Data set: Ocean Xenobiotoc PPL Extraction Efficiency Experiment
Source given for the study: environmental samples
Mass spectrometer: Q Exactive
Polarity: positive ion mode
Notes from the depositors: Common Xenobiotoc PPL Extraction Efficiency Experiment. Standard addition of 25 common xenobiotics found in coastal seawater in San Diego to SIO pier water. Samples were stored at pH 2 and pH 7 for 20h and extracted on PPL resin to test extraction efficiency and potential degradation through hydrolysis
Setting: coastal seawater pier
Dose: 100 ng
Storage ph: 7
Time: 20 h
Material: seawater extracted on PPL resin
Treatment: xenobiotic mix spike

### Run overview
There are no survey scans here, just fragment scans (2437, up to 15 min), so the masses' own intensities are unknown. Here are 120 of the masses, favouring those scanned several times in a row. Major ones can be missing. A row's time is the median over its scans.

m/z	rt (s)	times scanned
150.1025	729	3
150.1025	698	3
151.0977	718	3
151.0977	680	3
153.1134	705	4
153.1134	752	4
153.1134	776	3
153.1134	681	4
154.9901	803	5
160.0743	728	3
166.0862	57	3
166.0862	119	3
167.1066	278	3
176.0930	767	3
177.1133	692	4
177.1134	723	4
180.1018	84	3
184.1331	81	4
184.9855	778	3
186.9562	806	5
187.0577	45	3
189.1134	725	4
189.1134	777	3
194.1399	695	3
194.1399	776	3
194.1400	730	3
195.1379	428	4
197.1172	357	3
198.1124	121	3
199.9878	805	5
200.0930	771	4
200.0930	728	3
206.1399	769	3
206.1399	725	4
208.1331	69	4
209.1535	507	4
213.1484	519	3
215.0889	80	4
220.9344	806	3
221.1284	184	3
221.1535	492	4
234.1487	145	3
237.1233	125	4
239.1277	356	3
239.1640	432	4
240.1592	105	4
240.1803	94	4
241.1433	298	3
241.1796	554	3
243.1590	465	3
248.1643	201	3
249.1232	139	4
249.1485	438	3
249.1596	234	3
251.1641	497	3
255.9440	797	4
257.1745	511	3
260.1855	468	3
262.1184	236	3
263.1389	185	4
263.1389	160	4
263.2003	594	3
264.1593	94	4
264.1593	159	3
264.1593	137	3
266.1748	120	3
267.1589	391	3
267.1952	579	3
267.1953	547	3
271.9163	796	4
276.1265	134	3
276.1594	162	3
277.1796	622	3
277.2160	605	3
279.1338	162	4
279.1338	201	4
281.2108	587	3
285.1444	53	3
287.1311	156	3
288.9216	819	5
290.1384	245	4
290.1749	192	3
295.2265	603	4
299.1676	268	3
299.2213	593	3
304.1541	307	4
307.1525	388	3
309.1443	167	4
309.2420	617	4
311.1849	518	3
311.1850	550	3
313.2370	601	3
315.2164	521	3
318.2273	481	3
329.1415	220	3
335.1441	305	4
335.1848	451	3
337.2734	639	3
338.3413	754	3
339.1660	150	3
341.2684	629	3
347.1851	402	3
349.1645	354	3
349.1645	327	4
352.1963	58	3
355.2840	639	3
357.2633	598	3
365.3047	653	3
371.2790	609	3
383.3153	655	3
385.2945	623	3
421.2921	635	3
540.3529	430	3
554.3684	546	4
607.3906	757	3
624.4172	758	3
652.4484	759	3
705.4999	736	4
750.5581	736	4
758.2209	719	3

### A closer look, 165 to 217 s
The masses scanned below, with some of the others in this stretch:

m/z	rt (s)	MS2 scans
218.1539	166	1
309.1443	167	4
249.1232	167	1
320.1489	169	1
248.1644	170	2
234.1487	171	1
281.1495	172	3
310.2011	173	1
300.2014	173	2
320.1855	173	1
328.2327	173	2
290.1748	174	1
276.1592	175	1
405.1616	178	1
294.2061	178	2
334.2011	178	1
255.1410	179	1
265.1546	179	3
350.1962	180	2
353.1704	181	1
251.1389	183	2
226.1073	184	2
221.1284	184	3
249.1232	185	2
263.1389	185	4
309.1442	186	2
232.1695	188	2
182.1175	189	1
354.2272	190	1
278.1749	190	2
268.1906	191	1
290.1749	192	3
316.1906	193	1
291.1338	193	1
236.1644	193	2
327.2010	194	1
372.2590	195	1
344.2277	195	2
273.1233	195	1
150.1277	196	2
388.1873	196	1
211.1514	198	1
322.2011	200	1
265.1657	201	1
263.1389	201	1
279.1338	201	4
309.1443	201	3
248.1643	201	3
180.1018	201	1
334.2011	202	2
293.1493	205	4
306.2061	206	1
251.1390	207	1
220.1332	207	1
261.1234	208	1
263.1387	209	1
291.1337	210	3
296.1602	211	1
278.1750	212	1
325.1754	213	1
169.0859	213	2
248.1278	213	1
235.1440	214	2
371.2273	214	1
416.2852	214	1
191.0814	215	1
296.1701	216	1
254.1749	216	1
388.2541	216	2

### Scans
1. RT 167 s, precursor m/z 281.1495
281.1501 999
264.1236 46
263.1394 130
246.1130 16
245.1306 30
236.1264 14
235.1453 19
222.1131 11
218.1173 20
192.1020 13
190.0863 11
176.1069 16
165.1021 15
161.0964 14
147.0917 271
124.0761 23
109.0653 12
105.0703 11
Ion formula C14H21N2O4+; adduct and structure open. Confidence 0.91.
Peak formulas, by exact mass:
- m/z 281.1501 precursor
- m/z 264.1236 C14H18NO4+ (loss of NH3)
- m/z 263.1394 C14H19N2O3+ (loss of H2O)
- m/z 246.1130 C14H16NO3+ (loss of H2O + NH3)
- m/z 235.1453 C13H19N2O2+ (loss of CH2O2)
- m/z 222.1131 C12H16NO3+ (loss of C2H5NO)
- m/z 218.1173 C13H16NO2+ (loss of CH5NO2)
- m/z 192.1020 C11H14NO2+ (loss of C3H7NO2)
- m/z 190.0863 C11H12NO2+ (loss of C3H9NO2)
- m/z 176.1069 C11H14NO+
- m/z 165.1021 C9H13N2O+
- m/z 161.0964 C11H13O+
- m/z 147.0917 C9H11N2+
- m/z 124.0761 C7H10NO+
- m/z 109.0653 C7H9O+
- m/z 105.0703 C8H9+

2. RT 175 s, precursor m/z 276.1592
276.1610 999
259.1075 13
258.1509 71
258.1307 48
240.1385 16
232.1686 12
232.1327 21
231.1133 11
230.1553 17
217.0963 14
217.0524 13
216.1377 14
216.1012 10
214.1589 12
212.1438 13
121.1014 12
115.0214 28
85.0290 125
Ion formula C16H22NO3+; adduct and structure open. Confidence 0.99.
Peak formulas, by exact mass:
- m/z 276.1610 precursor
- m/z 240.1385 C16H18NO+ (loss of 2 H2O)
- m/z 232.1327 C14H18NO2+ (loss of C2H4O)
- m/z 230.1553 C15H20NO+ (loss of CH2O2)
- m/z 216.1377 C14H18NO+ (loss of C2H4O2)
- m/z 214.1589 C15H20N+ (loss of CH2O3)
- m/z 212.1438 C15H18N+ (loss of CH2O2 + H2O)
- m/z 85.0290 C4H5O2+

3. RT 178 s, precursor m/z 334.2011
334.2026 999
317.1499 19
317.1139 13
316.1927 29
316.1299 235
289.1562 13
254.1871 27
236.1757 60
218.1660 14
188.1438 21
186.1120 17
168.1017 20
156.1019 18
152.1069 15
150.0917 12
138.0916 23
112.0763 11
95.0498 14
Fragments with one fitting formula: 156.1019 C8H14NO2+, 152.1069 C9H14NO+, 150.0917 C9H12NO+, 138.0916 C8H12NO+, 95.0498 C6H7O+. No formula scored well. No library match.

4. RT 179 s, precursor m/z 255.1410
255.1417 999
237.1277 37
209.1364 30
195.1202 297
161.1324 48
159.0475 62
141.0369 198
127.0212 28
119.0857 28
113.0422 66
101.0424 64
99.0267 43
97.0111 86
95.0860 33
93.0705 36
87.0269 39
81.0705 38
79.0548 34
Ion formula C14H23O2S+; adduct and structure open. Confidence 0.99.
Peak formulas, by exact mass:
- m/z 255.1417 precursor
- m/z 209.1364 C13H21S+ (loss of CH2O2)
- m/z 195.1202 C12H19S+ (loss of C2H4O2)
- m/z 161.1324 C12H17+ (loss of C2H6O2S)
- m/z 159.0475 C7H11O2S+ (loss of C7H12)
- m/z 141.0369 C7H9OS+
- m/z 127.0212 C6H7OS+
- m/z 119.0857 C9H11+
- m/z 113.0422 C6H9S+
- m/z 101.0424 C5H9S+
- m/z 99.0267 C5H7S+
- m/z 97.0111 C5H5S+
- m/z 95.0860 C7H11+
- m/z 93.0705 C7H9+
- m/z 87.0269 C4H7S+
- m/z 81.0705 C6H9+
- m/z 79.0548 C6H7+

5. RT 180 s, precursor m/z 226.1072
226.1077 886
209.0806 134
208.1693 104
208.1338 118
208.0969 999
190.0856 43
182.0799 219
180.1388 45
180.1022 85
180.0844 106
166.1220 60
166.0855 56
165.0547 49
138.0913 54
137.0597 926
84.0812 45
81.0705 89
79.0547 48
Ion C11H16NO4+, likely [M+H]+ of C11H15NO4; structure open. Confidence 0.88.
Peak formulas, by exact mass:
- m/z 226.1077 precursor
- m/z 209.0806 C11H13O4+ (loss of NH3)
- m/z 208.0969 C11H14NO3+ (loss of H2O)
- m/z 190.0856 C11H12NO2+ (loss of 2 H2O)
- m/z 180.1022 C10H14NO2+ (loss of CH2O2)
- m/z 165.0547 C9H9O3+ (loss of C2H7NO)
- m/z 138.0913 C8H12NO+ (loss of C3H4O3)
- m/z 137.0597 C8H9O2+ (loss of C3H7NO2)
- m/z 84.0812 C5H10N+
- m/z 81.0705 C6H9+
- m/z 79.0547 C6H7+

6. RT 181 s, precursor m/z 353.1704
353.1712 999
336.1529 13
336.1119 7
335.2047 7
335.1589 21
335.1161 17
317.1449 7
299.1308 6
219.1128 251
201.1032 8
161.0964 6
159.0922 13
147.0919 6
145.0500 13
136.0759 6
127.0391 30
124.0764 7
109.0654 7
Ion formula probably C17H25N2O6+. Confidence 0.74.
Peak formulas, by exact mass:
- m/z 353.1712 precursor
- m/z 219.1128 C12H15N2O2+
- m/z 159.0922 C10H11N2+
- m/z 145.0500 C6H9O4+
- m/z 127.0391 C6H7O3+

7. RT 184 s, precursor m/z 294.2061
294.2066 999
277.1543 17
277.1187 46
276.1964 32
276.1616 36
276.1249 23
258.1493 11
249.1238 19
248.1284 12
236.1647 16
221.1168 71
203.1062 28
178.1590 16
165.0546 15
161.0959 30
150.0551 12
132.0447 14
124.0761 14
Ion C17H28NO3+, likely [M+H]+ of C17H27NO3; structure open. Confidence 0.72.
Peak formulas, by exact mass:
- m/z 294.2066 precursor
- m/z 276.1964 C17H26NO2+ (loss of H2O)
- m/z 236.1647 C14H22NO2+ (loss of C3H6O)
- m/z 221.1168 C13H17O3+ (loss of C4H11N)
- m/z 178.1590 C12H20N+
- m/z 165.0546 C9H9O3+
- m/z 161.0959 C11H13O+
- m/z 150.0551 C8H8NO2+
- m/z 132.0447 C8H6NO+
- m/z 124.0761 C7H10NO+

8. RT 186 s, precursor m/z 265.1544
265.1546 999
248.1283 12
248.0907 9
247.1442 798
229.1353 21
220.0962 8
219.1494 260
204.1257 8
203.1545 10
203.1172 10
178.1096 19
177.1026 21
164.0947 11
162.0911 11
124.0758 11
Ion formula C14H21N2O3+; adduct and structure open. Confidence 1.00.
Peak formulas, by exact mass:
- m/z 265.1546 precursor
- m/z 247.1442 C14H19N2O2+ (loss of H2O)
- m/z 219.1494 C13H19N2O+ (loss of CH2O2)

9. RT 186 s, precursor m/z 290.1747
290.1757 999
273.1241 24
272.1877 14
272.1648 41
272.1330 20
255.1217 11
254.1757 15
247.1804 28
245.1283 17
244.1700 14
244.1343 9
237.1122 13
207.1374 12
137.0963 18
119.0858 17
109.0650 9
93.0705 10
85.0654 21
Ion formula C17H24NO3+; adduct and structure open. Confidence 0.98.
Peak formulas, by exact mass:
- m/z 290.1757 precursor
- m/z 272.1648 C17H22NO2+ (loss of H2O)
- m/z 244.1700 C16H22NO+ (loss of CH2O2)
- m/z 244.1343 C15H18NO2+ (loss of C2H6O)
- m/z 207.1374 C13H19O2+ (loss of C4H5NO)
- m/z 137.0963 C9H13O+
- m/z 119.0858 C9H11+
- m/z 109.0650 C7H9O+
- m/z 93.0705 C7H9+
- m/z 85.0654 C5H9O+

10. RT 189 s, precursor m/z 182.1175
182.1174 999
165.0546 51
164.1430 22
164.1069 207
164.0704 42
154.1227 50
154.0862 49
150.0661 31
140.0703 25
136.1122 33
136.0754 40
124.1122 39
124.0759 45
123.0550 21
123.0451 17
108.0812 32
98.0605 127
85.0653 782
Ion formula C10H16NO2+; adduct and structure open. Confidence 1.00.
Peak formulas, by exact mass:
- m/z 182.1174 precursor
- m/z 164.1069 C10H14NO+ (loss of H2O)
- m/z 154.1227 C9H16NO+ (loss of CO)
- m/z 154.0862 C8H12NO2+ (loss of C2H4)
- m/z 136.1122 C9H14N+ (loss of CH2O2)
- m/z 136.0754 C8H10NO+ (loss of C2H6O)
- m/z 124.1122 C8H14N+ (loss of C2H2O2)
- m/z 124.0759 C7H10NO+ (loss of C3H6O)
- m/z 108.0812 C7H10N+ (loss of C3H6O2)
- m/z 98.0605 C5H8NO+ (loss of C5H8O)
- m/z 85.0653 C5H9O+ (loss of C5H7NO)

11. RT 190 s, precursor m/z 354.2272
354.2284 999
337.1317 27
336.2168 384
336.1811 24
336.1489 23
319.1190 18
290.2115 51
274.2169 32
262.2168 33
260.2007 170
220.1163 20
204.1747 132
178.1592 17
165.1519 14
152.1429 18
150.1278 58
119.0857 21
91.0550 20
Ion C19H32NO5+, likely [M+H]+ of C19H31NO5; structure open. Confidence 0.90.
Peak formulas, by exact mass:
- m/z 354.2284 precursor
- m/z 336.2168 C19H30NO4+ (loss of H2O)
- m/z 290.2115 C18H28NO2+ (loss of CH2O2 + H2O)
- m/z 274.2169 C18H28NO+ (loss of CH4O4)
- m/z 262.2168 C17H28NO+ (loss of C2H4O4)
- m/z 260.2007 C17H26NO+ (loss of C2H6O4)
- m/z 204.1747 C14H22N+
- m/z 178.1592 C12H20N+
- m/z 152.1429 C10H18N+
- m/z 150.1278 C10H16N+
- m/z 119.0857 C9H11+
- m/z 91.0550 C7H7+

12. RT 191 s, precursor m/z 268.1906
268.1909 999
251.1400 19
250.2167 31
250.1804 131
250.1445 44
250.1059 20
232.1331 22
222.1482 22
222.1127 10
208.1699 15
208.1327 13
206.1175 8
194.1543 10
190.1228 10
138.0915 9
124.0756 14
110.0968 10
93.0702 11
Ion formula C15H26NO3+; adduct and structure open. Confidence 1.00.
Peak formulas, by exact mass:
- m/z 268.1909 precursor
- m/z 250.1804 C15H24NO2+ (loss of H2O)
- m/z 208.1699 C13H22NO+ (loss of C2H4O2)
- m/z 208.1327 C12H18NO2+ (loss of C3H8O)
- m/z 206.1175 C12H16NO2+
- m/z 194.1543 C12H20NO+ (loss of C3H6O2)
- m/z 190.1228 C12H16NO+
- m/z 138.0915 C8H12NO+
- m/z 124.0756 C7H10NO+
- m/z 110.0968 C7H12N+
- m/z 93.0702 C7H9+

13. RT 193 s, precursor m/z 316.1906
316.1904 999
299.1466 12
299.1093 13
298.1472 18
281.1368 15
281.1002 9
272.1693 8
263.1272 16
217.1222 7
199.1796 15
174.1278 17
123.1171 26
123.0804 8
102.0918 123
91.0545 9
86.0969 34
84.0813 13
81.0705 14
Ion C19H26NO3+, likely [M+H]+ of C19H25NO3; structure open. Confidence 0.83.
Peak formulas, by exact mass:
- m/z 316.1904 precursor
- m/z 217.1222 C14H17O2+ (loss of C5H9NO)
- m/z 174.1278 C12H16N+
- m/z 123.1171 C9H15+
- m/z 123.0804 C8H11O+
- m/z 102.0918 C5H12NO+
- m/z 91.0545 C7H7+
- m/z 86.0969 C5H12N+
- m/z 84.0813 C5H10N+
- m/z 81.0705 C6H9+

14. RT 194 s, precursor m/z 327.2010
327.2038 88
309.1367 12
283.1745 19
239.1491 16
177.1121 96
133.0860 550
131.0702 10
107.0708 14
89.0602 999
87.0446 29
Ion formula C14H31O8+; adduct and structure open. Confidence 1.00.
Peak formulas, by exact mass:
- m/z 327.2038 precursor
- m/z 177.1121 C8H17O4+
- m/z 89.0602 C4H9O2+

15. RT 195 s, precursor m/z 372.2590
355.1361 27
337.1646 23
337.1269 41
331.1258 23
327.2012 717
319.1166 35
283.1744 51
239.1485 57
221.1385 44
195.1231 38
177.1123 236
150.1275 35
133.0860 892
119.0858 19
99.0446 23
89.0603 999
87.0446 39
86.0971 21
Ion C16H38NO8+, likely [M+NH4]+ of C16H34O8; structure open. Confidence 0.95.
Peak formulas, by exact mass:
- m/z 327.2012 C14H31O8+ (loss of C2H7N)
- m/z 239.1485 C10H23O6+
- m/z 177.1123 C8H17O4+
- m/z 89.0603 C4H9O2+
Candidates for C16H34O8 [M+NH4]+, with the chance of each:
- CCOCCOCCOCCOCCOCCOCCOCCO: 20%
- none of these: 80%

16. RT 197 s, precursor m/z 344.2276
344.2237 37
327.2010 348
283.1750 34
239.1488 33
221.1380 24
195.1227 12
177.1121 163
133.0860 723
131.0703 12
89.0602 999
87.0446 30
C14H30O8, seen as [M+NH4]+; assigned to heptaethylene glycol, OCCOCCOCCOCCOCCOCCOCCO. Confidence 0.96.
Peak formulas, by exact mass:
- m/z 327.2010 C14H31O8+ (loss of NH3)
- m/z 177.1121 C8H17O4+
- m/z 89.0602 C4H9O2+
Candidates for C14H30O8 [M+NH4]+, with the chance of each:
- heptaethylene glycol, OCCOCCOCCOCCOCCOCCOCCO: 96%
- none of these: 4%

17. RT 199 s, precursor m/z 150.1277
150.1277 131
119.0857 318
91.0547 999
Ion formula C10H16N+; adduct and structure open. Confidence 1.00.
Peak formulas, by exact mass:
- m/z 150.1277 precursor
- m/z 119.0857 C9H11+ (loss of CH5N)
- m/z 91.0547 C7H7+ (loss of C3H9N)

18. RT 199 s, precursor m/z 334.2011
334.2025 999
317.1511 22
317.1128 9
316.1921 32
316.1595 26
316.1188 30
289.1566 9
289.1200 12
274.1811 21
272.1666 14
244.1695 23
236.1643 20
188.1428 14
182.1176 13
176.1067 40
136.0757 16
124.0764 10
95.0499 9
Ion formula C19H28NO4+; adduct and structure open. Confidence 0.99.
Peak formulas, by exact mass:
- m/z 334.2025 precursor
- m/z 316.1921 C19H26NO3+ (loss of H2O)
- m/z 274.1811 C17H24NO2+ (loss of C2H4O2)
- m/z 244.1695 C16H22NO+ (loss of C3H6O3)
- m/z 236.1643 C14H22NO2+ (loss of C5H6O2)
- m/z 188.1428 C13H18N+
- m/z 182.1176 C10H16NO2+
- m/z 176.1067 C11H14NO+
- m/z 136.0757 C8H10NO+
- m/z 124.0764 C7H10NO+
- m/z 95.0499 C6H7O+

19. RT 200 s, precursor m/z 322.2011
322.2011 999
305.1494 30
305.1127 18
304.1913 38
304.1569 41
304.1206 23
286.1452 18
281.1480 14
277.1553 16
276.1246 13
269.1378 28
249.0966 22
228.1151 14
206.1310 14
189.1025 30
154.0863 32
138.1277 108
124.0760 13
Ion formula C18H28NO4+; adduct and structure open. Confidence 0.94.
Peak formulas, by exact mass:
- m/z 322.2011 precursor
- m/z 304.1913 C18H26NO3+ (loss of H2O)
- m/z 228.1151 C15H16O2+•
- m/z 206.1310 C13H18O2+•
- m/z 154.0863 C8H12NO2+
- m/z 138.1277 C9H16N+
- m/z 124.0760 C7H10NO+

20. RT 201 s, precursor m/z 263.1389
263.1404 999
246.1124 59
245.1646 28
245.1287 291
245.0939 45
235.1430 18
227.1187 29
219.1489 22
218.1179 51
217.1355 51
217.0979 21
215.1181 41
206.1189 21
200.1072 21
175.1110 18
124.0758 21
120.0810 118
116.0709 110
Ion formula C14H19N2O3+; adduct and structure open. Confidence 0.99.
Peak formulas, by exact mass:
- m/z 263.1404 precursor
- m/z 246.1124 C14H16NO3+ (loss of NH3)
- m/z 245.1287 C14H17N2O2+ (loss of H2O)
- m/z 227.1187 C14H15N2O+ (loss of 2 H2O)
- m/z 219.1489 C13H19N2O+ (loss of CO2)
- m/z 218.1179 C13H16NO2+ (loss of CH3NO)
- m/z 217.0979 C12H13N2O2+ (loss of C2H6O)
- m/z 215.1181 C13H15N2O+ (loss of CH4O2)
- m/z 200.1072 C13H14NO+ (loss of CH5NO2)
- m/z 124.0758 C7H10NO+
- m/z 120.0810 C8H10N+
- m/z 116.0709 C5H10NO2+

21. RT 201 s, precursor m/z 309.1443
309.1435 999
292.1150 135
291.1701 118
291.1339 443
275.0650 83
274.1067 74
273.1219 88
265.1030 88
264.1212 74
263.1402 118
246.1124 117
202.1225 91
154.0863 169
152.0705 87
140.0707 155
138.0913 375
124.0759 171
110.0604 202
Ion formula C15H21N2O5+; adduct and structure open. Confidence 0.98.
Peak formulas, by exact mass:
- m/z 309.1435 precursor
- m/z 291.1339 C15H19N2O4+ (loss of H2O)
- m/z 263.1402 C14H19N2O3+ (loss of CH2O2)
- m/z 246.1124 C14H16NO3+ (loss of CH5NO2)
- m/z 202.1225 C13H16NO+
- m/z 154.0863 C8H12NO2+
- m/z 152.0705 C8H10NO2+
- m/z 140.0707 C7H10NO2+
- m/z 138.0913 C8H12NO+
- m/z 124.0759 C7H10NO+
- m/z 110.0604 C6H8NO+

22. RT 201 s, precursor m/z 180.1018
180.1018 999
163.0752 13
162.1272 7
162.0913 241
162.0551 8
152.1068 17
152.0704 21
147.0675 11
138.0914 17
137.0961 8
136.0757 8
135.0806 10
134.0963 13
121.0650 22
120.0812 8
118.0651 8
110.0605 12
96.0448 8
Ion C10H14NO2+, likely [M+H]+ of C10H13NO2; structure open. Confidence 0.78.
Peak formulas, by exact mass:
- m/z 180.1018 precursor
- m/z 163.0752 C10H11O2+ (loss of NH3)
- m/z 162.0913 C10H12NO+ (loss of H2O)
- m/z 152.1068 C9H14NO+ (loss of CO)
- m/z 152.0704 C8H10NO2+ (loss of C2H4)
- m/z 138.0914 C8H12NO+ (loss of C2H2O)
- m/z 135.0806 C9H11O+ (loss of CH3NO)
- m/z 134.0963 C9H12N+ (loss of CH2O2)
- m/z 121.0650 C8H9O+ (loss of C2H5NO)
- m/z 110.0605 C6H8NO+ (loss of C4H6O)

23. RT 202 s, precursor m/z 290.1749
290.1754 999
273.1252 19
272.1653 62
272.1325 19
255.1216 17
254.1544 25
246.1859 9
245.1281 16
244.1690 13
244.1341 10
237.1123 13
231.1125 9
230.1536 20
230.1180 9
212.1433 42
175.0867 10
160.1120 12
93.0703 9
Ion formula C17H24NO3+; adduct and structure open. Confidence 1.00.
Peak formulas, by exact mass:
- m/z 290.1754 precursor
- m/z 272.1653 C17H22NO2+ (loss of H2O)
- m/z 254.1544 C17H20NO+ (loss of 2 H2O)
- m/z 246.1859 C16H24NO+ (loss of CO2)
- m/z 244.1690 C16H22NO+ (loss of CH2O2)
- m/z 244.1341 C15H18NO2+ (loss of C2H6O)
- m/z 230.1536 C15H20NO+ (loss of C2H4O2)
- m/z 230.1180 C14H16NO2+ (loss of C3H8O)
- m/z 212.1433 C15H18N+ (loss of C2H6O3)
- m/z 160.1120 C11H14N+
- m/z 93.0703 C7H9+

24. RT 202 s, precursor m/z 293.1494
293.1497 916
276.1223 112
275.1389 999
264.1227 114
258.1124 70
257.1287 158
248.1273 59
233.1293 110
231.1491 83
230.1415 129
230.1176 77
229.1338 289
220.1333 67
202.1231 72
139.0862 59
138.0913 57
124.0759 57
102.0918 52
Ion formula C15H21N2O4+; adduct and structure open. Confidence 1.00.
Peak formulas, by exact mass:
- m/z 293.1497 precursor
- m/z 275.1389 C15H19N2O3+ (loss of H2O)
- m/z 264.1227 C14H18NO4+ (loss of CH3N)
- m/z 258.1124 C15H16NO3+ (loss of H2O + NH3)
- m/z 257.1287 C15H17N2O2+ (loss of 2 H2O)
- m/z 233.1293 C13H17N2O2+ (loss of C2H4O2)
- m/z 231.1491 C14H19N2O+ (loss of CH2O3)
- m/z 230.1415 C14H18N2O+•
- m/z 230.1176 C14H16NO2+ (loss of CH5NO2)
- m/z 229.1338 C14H17N2O+ (loss of CH2O2 + H2O)
- m/z 220.1333 C13H18NO2+ (loss of C2H3NO2)
- m/z 202.1231 C13H16NO+ (loss of C2H5NO3)
- m/z 139.0862 C7H11N2O+
- m/z 138.0913 C8H12NO+
- m/z 124.0759 C7H10NO+
- m/z 102.0918 C5H12NO+

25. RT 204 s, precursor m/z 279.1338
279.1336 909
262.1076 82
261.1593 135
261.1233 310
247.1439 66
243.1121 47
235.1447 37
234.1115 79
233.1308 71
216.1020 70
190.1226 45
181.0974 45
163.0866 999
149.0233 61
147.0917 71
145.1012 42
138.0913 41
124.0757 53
Ion formula probably C14H19N2O4+. Confidence 0.89.
Peak formulas, by exact mass:
- m/z 279.1336 precursor
- m/z 262.1076 C14H16NO4+ (loss of NH3)
- m/z 261.1233 C14H17N2O3+ (loss of H2O)
- m/z 216.1020 C13H14NO2+ (loss of CH5NO2)
- m/z 190.1226 C12H16NO+ (loss of C2H3NO3)
- m/z 181.0974 C9H13N2O2+ (loss of C5H6O2)
- m/z 163.0866 C9H11N2O+
- m/z 149.0233 C8H5O3+
- m/z 147.0917 C9H11N2+
- m/z 145.1012 C11H13+
- m/z 138.0913 C8H12NO+
- m/z 124.0757 C7H10NO+

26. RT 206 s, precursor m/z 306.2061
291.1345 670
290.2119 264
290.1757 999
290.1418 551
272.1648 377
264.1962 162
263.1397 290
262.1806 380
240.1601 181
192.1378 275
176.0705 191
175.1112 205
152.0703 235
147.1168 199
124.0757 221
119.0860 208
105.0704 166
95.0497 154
Ion formula probably C18H28NO3+. Confidence 0.77.
Peak formulas, by exact mass:
- m/z 290.1757 C17H24NO3+ (loss of CH4)
- m/z 272.1648 C17H22NO2+
- m/z 264.1962 C16H26NO2+ (loss of C2H2O)
- m/z 262.1806 C16H24NO2+ (loss of C2H4O)
- m/z 240.1601 C13H22NO3+ (loss of C5H6)
- m/z 192.1378 C12H18NO+
- m/z 176.0705 C10H10NO2+
- m/z 175.1112 C12H15O+
- m/z 152.0703 C8H10NO2+
- m/z 147.1168 C11H15+
- m/z 124.0757 C7H10NO+
- m/z 119.0860 C9H11+
- m/z 105.0704 C8H9+
- m/z 95.0497 C6H7O+

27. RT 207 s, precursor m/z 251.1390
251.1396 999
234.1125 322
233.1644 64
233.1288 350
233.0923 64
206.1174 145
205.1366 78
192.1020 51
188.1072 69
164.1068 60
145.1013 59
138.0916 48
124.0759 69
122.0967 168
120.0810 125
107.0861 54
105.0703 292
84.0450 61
Ion C13H19N2O3+, likely [M+H]+ of C13H18N2O3; structure open. A better scan would help confirm this. Confidence 0.79.
Peak formulas, by exact mass:
- m/z 251.1396 precursor
- m/z 234.1125 C13H16NO3+ (loss of NH3)
- m/z 233.1288 C13H17N2O2+ (loss of H2O)
- m/z 206.1174 C12H16NO2+ (loss of CH3NO)
- m/z 192.1020 C11H14NO2+ (loss of C2H5NO)
- m/z 188.1072 C12H14NO+ (loss of CH5NO2)
- m/z 164.1068 C10H14NO+ (loss of C3H5NO2)
- m/z 145.1013 C11H13+
- m/z 138.0916 C8H12NO+
- m/z 124.0759 C7H10NO+
- m/z 122.0967 C8H12N+
- m/z 120.0810 C8H10N+
- m/z 107.0861 C8H11+
- m/z 105.0703 C8H9+
- m/z 84.0450 C4H6NO+

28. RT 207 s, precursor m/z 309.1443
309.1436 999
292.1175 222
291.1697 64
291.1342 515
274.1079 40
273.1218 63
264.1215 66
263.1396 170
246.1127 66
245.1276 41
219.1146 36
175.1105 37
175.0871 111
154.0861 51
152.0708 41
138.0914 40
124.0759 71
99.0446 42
Ion formula C15H21N2O5+; adduct and structure open. Confidence 0.99.
Peak formulas, by exact mass:
- m/z 309.1436 precursor
- m/z 292.1175 C15H18NO5+ (loss of NH3)
- m/z 291.1342 C15H19N2O4+ (loss of H2O)
- m/z 274.1079 C15H16NO4+ (loss of H2O + NH3)
- m/z 263.1396 C14H19N2O3+ (loss of CH2O2)
- m/z 246.1127 C14H16NO3+ (loss of CH5NO2)
- m/z 175.0871 C10H11N2O+
- m/z 154.0861 C8H12NO2+
- m/z 152.0708 C8H10NO2+
- m/z 138.0914 C8H12NO+
- m/z 124.0759 C7H10NO+
- m/z 99.0446 C5H7O2+

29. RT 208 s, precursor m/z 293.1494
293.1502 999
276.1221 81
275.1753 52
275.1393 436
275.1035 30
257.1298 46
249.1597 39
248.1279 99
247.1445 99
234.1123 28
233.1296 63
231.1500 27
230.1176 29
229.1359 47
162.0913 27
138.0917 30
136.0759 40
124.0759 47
Ion formula C15H21N2O4+; adduct and structure open. Confidence 1.00.
Peak formulas, by exact mass:
- m/z 293.1502 precursor
- m/z 275.1393 C15H19N2O3+ (loss of H2O)
- m/z 257.1298 C15H17N2O2+ (loss of 2 H2O)
- m/z 249.1597 C14H21N2O2+ (loss of CO2)
- m/z 248.1279 C14H18NO3+ (loss of CH3NO)
- m/z 247.1445 C14H19N2O2+ (loss of CH2O2)
- m/z 234.1123 C13H16NO3+ (loss of C2H5NO)
- m/z 233.1296 C13H17N2O2+ (loss of C2H4O2)
- m/z 231.1500 C14H19N2O+ (loss of CH2O3)
- m/z 230.1176 C14H16NO2+ (loss of CH5NO2)
- m/z 162.0913 C10H12NO+
- m/z 138.0917 C8H12NO+
- m/z 136.0759 C8H10NO+
- m/z 124.0759 C7H10NO+

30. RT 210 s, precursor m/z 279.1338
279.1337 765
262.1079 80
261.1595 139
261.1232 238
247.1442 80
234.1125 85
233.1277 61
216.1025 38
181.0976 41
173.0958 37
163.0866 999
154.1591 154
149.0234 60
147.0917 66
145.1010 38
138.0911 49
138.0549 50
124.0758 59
Ion formula probably C14H19N2O4+. Confidence 0.89.
Peak formulas, by exact mass:
- m/z 279.1337 precursor
- m/z 262.1079 C14H16NO4+ (loss of NH3)
- m/z 261.1232 C14H17N2O3+ (loss of H2O)
- m/z 234.1125 C13H16NO3+ (loss of CH3NO)
- m/z 181.0976 C9H13N2O2+ (loss of C5H6O2)
- m/z 163.0866 C9H11N2O+
- m/z 149.0234 C8H5O3+
- m/z 147.0917 C9H11N2+
- m/z 138.0911 C8H12NO+
- m/z 138.0549 C7H8NO2+
- m/z 124.0758 C7H10NO+

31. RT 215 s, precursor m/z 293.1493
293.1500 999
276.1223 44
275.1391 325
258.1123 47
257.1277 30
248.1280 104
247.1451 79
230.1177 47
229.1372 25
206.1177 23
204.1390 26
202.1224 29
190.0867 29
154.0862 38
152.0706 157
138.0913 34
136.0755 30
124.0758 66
Ion formula C15H21N2O4+; adduct and structure open. Confidence 1.00.
Peak formulas, by exact mass:
- m/z 293.1500 precursor
- m/z 275.1391 C15H19N2O3+ (loss of H2O)
- m/z 258.1123 C15H16NO3+ (loss of H2O + NH3)
- m/z 248.1280 C14H18NO3+ (loss of CH3NO)
- m/z 247.1451 C14H19N2O2+ (loss of CH2O2)
- m/z 230.1177 C14H16NO2+ (loss of CH5NO2)
- m/z 206.1177 C12H16NO2+ (loss of C3H5NO2)
- m/z 204.1390 C13H18NO+ (loss of C2H3NO3)
- m/z 202.1224 C13H16NO+ (loss of C2H5NO3)
- m/z 190.0867 C11H12NO2+
- m/z 154.0862 C8H12NO2+
- m/z 152.0706 C8H10NO2+
- m/z 138.0913 C8H12NO+
- m/z 136.0755 C8H10NO+
- m/z 124.0758 C7H10NO+
Candidates for C15H20N2O4 [M+H]+, with the chance of each:
- Bripiodionen, CC(C)C1OC(=C2C(=O)C(CC(N)=O)N=C2O)C=CC1C: 8%
- Epiderstatin, CC1CC(C)C(O)=NC1=CC(=O)CC1CC(=O)N=C(O)C1: 4%
- none of these: 88%

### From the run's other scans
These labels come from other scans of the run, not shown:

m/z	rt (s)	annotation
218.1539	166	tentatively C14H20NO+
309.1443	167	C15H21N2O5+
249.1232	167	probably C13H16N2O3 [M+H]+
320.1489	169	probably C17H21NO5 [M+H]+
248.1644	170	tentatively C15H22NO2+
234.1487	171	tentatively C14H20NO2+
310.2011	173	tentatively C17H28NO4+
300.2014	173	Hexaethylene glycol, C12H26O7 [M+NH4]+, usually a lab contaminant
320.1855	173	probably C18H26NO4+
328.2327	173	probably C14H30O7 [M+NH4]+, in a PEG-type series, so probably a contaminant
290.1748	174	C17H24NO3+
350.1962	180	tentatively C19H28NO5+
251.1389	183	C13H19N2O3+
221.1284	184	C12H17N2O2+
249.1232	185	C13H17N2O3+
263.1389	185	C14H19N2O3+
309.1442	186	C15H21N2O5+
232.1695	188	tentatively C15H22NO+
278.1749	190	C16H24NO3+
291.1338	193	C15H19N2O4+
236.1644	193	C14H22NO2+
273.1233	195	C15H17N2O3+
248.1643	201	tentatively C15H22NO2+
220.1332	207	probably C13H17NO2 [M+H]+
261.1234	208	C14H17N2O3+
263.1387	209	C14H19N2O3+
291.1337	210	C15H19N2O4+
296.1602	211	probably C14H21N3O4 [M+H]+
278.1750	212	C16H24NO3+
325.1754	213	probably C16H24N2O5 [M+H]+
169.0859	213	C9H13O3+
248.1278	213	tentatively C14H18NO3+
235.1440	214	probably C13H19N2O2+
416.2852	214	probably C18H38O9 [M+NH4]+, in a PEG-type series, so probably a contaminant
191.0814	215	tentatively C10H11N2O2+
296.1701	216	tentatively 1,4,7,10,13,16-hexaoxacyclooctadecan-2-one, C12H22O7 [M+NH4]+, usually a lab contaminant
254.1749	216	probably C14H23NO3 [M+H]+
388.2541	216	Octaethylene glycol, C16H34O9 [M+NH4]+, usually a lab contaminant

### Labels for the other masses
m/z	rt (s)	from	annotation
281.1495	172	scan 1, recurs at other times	C14H21N2O4+ (perhaps background, or a peak's tail)
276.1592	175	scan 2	C16H22NO3+
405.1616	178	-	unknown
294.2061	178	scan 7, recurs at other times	probably C17H27NO3 [M+H]+ (perhaps background, or a peak's tail)
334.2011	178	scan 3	unknown
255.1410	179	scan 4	C14H23O2S+
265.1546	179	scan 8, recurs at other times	C14H21N2O3+ (perhaps background, or a peak's tail)
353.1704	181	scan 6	tentatively C17H25N2O6+
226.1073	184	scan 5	probably C11H15NO4 [M+H]+
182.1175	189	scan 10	C10H16NO2+
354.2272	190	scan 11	probably C19H31NO5 [M+H]+
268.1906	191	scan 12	C15H26NO3+
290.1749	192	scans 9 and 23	C17H24NO3+
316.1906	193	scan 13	probably C19H25NO3 [M+H]+
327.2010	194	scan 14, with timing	probably [M+H]+ of the molecule that gives 344.2277 (heptaethylene glycol), usually a lab contaminant
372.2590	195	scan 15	probably C16H34O8 [M+NH4]+, in a PEG-type series, so probably a contaminant
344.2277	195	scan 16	heptaethylene glycol, C14H30O8 [M+NH4]+, usually a lab contaminant
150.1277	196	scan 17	C10H16N+
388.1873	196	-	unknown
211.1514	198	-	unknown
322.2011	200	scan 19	C18H28NO4+
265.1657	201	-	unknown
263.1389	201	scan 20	C14H19N2O3+
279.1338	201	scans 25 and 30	tentatively C14H19N2O4+
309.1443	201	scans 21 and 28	C15H21N2O5+
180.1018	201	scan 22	probably C10H13NO2 [M+H]+
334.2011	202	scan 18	C19H28NO4+
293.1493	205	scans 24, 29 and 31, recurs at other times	C15H21N2O4+ (perhaps background, or a peak's tail)
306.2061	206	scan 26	tentatively C18H28NO3+
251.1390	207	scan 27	probably C13H18N2O3 [M+H]+
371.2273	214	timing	probably [M+H]+ of the molecule that gives 388.2541 (Octaethylene glycol), usually a lab contaminant

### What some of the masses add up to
- At 195 s, 2 masses probably come from one molecule, heptaethylene glycol (C14H30O8), usually a lab contaminant: 344.2277 [M+NH4]+ and 327.2010 [M+H]+.
- At 216 s, 2 masses probably come from one molecule, Octaethylene glycol (C16H34O9), usually a lab contaminant: 388.2541 [M+NH4]+ and 371.2273 [M+H]+.